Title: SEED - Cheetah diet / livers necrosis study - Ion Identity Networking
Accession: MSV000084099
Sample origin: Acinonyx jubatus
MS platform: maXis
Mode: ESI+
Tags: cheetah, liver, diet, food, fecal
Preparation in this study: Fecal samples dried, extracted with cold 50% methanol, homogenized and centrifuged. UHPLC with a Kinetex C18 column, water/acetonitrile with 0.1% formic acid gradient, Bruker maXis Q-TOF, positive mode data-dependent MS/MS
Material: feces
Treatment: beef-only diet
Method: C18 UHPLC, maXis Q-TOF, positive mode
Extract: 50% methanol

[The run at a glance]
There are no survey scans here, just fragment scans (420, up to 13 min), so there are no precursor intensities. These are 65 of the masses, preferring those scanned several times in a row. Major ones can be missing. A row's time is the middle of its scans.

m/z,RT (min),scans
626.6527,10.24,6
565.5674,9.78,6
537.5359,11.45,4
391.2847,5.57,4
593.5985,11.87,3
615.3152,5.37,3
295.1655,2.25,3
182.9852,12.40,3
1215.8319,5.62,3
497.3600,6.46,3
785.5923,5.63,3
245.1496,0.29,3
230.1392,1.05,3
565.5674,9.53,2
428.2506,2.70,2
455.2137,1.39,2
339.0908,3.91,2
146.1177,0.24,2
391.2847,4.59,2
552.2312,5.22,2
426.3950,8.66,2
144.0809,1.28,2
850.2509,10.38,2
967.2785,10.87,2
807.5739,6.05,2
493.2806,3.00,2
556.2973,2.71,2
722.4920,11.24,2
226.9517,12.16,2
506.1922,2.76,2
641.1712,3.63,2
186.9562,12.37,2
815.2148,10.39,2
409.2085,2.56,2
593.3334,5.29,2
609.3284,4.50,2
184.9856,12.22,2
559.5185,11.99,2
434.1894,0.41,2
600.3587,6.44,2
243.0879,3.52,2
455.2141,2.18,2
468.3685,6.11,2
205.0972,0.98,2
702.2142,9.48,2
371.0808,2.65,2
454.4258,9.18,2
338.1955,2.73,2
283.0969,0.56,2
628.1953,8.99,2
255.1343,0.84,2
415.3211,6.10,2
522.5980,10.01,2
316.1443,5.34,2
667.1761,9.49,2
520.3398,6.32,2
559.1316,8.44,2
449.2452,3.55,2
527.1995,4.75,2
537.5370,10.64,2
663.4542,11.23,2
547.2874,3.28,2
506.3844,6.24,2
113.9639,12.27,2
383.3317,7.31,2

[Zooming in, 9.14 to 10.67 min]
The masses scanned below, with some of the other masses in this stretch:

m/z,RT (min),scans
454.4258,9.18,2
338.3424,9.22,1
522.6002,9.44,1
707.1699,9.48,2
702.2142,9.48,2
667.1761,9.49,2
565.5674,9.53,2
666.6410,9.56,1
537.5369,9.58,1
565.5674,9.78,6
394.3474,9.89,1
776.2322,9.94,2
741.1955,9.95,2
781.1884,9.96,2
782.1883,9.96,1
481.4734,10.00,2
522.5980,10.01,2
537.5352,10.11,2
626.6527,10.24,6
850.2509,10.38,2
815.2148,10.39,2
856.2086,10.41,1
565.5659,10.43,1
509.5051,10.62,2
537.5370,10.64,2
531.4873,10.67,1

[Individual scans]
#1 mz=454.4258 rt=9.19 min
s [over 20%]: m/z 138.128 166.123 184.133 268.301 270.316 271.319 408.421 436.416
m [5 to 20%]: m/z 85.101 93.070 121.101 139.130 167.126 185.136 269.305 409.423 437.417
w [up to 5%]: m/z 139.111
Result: [M+H]+ of C28H55NO3; a weak lead is 10-(octadecylamino)-10-oxodecanoic acid, CCCCCCCCCCCCCCCCCCNC(=O)CCCCCCCCC(=O)O or something close to it. Confidence 0.69.
Fragment ions:
85.101 C6H13+
93.070 C7H9+
121.101 C9H13+
138.128 C9H16N+
166.123 C10H16NO+
184.133 C10H18NO2+
268.301 C18H38N+
270.316 C18H40N+
408.421 C27H54NO+ (CH2O2 lost)
436.416 C28H54NO2+ (H2O lost)

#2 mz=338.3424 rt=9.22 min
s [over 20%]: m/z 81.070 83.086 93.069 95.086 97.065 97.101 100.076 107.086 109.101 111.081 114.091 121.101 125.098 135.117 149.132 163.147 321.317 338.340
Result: Precursor loses NH3 to 321.317. Ranked ion formulas (unconfirmed): C22H44NO+ 0.81. Top candidate: [M+H]+ of C22H43NO. Under C22H44NO+: fragments: 149.132 C11H17+, 135.117 C10H15+, 121.101 C9H13+, 114.091 C6H12NO+, 111.081 C7H11O+, 109.101 C8H13+, 107.086 C8H11+, 100.076 C5H10NO+, 97.101 C7H13+, 97.065 C6H9O+, 95.086 C7H11+, 93.069 C7H9+, 83.086 C6H11+, 81.070 C6H9+.

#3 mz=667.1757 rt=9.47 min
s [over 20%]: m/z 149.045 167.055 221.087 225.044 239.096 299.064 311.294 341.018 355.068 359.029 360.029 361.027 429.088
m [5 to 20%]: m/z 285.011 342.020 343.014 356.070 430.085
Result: Likely siloxane background ion. Confidence 0.95.

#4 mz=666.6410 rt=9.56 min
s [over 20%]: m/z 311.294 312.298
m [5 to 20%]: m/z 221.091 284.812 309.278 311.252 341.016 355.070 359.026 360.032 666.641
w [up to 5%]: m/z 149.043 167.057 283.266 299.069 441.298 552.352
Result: Likely siloxane background ion. This scan alone may not settle the call. Confidence 0.93.

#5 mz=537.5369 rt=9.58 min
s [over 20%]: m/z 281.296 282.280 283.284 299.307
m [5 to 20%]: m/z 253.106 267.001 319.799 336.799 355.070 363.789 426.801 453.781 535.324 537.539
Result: [M+H]+ of C34H68N2O2; a weak lead is N-[2-(hexadecanoylamino)ethyl]hexadecanamide, CCCCCCCCCCCCCCCC(=O)NCCNC(=O)CCCCCCCCCCCCCCC or something close to it. This scan alone may not settle the call. Confidence 0.68.
Fragment ions:
281.296 C18H37N2+
282.280 C18H36NO+
299.307 C18H39N2O+
537.539 C34H69N2O2+ (precursor)

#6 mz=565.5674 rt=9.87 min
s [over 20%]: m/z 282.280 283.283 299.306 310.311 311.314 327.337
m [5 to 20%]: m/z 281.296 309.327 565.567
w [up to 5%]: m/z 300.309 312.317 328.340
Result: [M+H]+ of C36H72N2O2; probably N-[2-(hexadecanoylamino)ethyl]octadecanamide, CCCCCCCCCCCCCCCCCC(=O)NCCNC(=O)CCCCCCCCCCCCCCC or a near isomer. Confidence 0.73.
Fragment ions:
281.296 C18H37N2+
282.280 C18H36NO+
299.306 C18H39N2O+
309.327 C20H41N2+
310.311 C20H40NO+
327.337 C20H43N2O+
565.567 C36H73N2O2+ (precursor)

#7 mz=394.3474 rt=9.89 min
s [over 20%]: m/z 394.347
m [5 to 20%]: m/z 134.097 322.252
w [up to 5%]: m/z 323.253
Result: [M+H]+ of C28H43N; probably DODPA, CC(C)(C)CC(C)(C)c1ccc(Nc2ccc(C(C)(C)CC(C)(C)C)cc2)cc1 or a near isomer. Confidence 0.74. Likely class: Benzene and substituted derivatives. This scan alone may not settle the call.
Possible structures for C28H43N [M+H]+ (probability):
DODPA, CC(C)(C)CC(C)(C)c1ccc(Nc2ccc(C(C)(C)CC(C)(C)C)cc2)cc1, p=43%
CCCCCC(C)(C)c1ccc(Nc2ccc(C(C)(C)CCCCC)cc2)cc1, p=9%
CCCC(C)C(C)(C)c1ccc(Nc2ccc(C(C)(C)C(C)CCC)cc2)cc1, p=3%
something else, p=45%
Fragment ions:
134.097 C9H12N+
322.252 C23H32N+ (C5H12 lost)
394.347 C28H44N+ (precursor)

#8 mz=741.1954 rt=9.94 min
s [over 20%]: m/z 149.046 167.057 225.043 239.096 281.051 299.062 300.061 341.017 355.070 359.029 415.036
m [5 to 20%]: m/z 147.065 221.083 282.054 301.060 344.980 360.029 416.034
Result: By mass alone: 167.057 C6H7N4O2+, 149.046 C6H5N4O+, 147.065 C6H11O4+.

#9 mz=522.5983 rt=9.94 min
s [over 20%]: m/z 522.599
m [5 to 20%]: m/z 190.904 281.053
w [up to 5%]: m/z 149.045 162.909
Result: Tentative composition C36H76N+.

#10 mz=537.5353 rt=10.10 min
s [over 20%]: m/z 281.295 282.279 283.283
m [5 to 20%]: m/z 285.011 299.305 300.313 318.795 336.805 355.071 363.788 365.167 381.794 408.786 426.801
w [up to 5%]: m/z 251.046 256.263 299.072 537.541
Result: [M+H]+ of C34H68N2O2; a weak lead is N-[2-(hexadecanoylamino)ethyl]hexadecanamide, CCCCCCCCCCCCCCCC(=O)NCCNC(=O)CCCCCCCCCCCCCCC or something close to it. Confidence 0.64.
Fragment ions:
256.263 C16H34NO+
281.295 C18H37N2+
282.279 C18H36NO+
537.541 C34H69N2O2+ (precursor)

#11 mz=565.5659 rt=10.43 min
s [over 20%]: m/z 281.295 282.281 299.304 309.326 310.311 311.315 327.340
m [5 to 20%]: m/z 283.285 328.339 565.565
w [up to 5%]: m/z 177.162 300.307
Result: Composition C36H73N2O2+; not identified further.

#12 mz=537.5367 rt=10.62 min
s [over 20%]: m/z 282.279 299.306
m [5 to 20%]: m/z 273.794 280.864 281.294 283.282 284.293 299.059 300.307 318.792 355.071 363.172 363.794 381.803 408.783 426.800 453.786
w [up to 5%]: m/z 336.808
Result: [M+H]+ of C34H68N2O2; a weak lead is N-[2-(hexadecanoylamino)ethyl]hexadecanamide, CCCCCCCCCCCCCCCC(=O)NCCNC(=O)CCCCCCCCCCCCCCC or something close to it. Confidence 0.63.
Fragment ions:
282.279 C18H36NO+
299.306 C18H39N2O+

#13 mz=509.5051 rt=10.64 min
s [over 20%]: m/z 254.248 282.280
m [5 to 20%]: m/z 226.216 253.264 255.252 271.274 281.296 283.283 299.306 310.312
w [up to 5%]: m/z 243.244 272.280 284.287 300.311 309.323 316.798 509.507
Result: [M+H]+ of C32H64N2O2; a weak lead is N-[2-(tetradecanoylamino)ethyl]hexadecanamide, CCCCCCCCCCCCCCCC(=O)NCCNC(=O)CCCCCCCCCCCCC or something close to it. Confidence 0.50.
Fragment ions:
226.216 C14H28NO+
253.264 C16H33N2+
254.248 C16H32NO+
281.296 C18H37N2+
282.280 C18H36NO+
299.306 C18H39N2O+
509.507 C32H65N2O2+ (precursor)

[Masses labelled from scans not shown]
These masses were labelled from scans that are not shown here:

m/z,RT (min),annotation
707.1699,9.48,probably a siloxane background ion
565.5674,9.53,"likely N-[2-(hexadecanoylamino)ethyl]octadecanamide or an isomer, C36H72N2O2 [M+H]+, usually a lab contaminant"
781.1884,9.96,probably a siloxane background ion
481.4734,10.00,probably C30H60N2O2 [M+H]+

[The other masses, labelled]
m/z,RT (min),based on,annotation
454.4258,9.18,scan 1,"tentatively 10-(octadecylamino)-10-oxodecanoic acid or an isomer, C28H55NO3 [M+H]+, usually a lab contaminant"
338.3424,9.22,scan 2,not assigned
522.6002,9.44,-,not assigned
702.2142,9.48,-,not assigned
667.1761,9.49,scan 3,probably a siloxane background ion
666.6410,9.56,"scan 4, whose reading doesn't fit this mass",not assigned
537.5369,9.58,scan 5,"tentatively N-[2-(hexadecanoylamino)ethyl]hexadecanamide or an isomer, C34H68N2O2 [M+H]+, usually a lab contaminant"
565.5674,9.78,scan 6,"likely N-[2-(hexadecanoylamino)ethyl]octadecanamide or an isomer, C36H72N2O2 [M+H]+, usually a lab contaminant"
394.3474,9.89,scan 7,"likely DODPA or an isomer, C28H43N [M+H]+, usually a lab contaminant"
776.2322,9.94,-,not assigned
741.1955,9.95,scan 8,not assigned
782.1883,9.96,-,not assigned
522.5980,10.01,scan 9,tentatively C36H76N+
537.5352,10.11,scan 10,"tentatively N-[2-(hexadecanoylamino)ethyl]hexadecanamide or an isomer, C34H68N2O2 [M+H]+, usually a lab contaminant"
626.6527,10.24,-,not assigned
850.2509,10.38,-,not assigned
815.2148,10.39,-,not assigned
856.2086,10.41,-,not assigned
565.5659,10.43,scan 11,probably C36H73N2O2+
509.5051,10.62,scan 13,"tentatively N-[2-(tetradecanoylamino)ethyl]hexadecanamide or an isomer, C32H64N2O2 [M+H]+, usually a lab contaminant"
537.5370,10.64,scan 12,"tentatively N-[2-(hexadecanoylamino)ethyl]hexadecanamide or an isomer, C34H68N2O2 [M+H]+, usually a lab contaminant"
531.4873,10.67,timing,"probably [M+Na]+ of the molecule that gives 509.5051 (C32H64N2O2), usually a lab contaminant"

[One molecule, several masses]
- At 10.62 min, 2 masses probably come from one molecule, tentatively N-[2-(tetradecanoylamino)ethyl]hexadecanamide or an isomer (C32H64N2O2), usually a lab contaminant: 509.5051 [M+H]+ and 531.4873 [M+Na]+.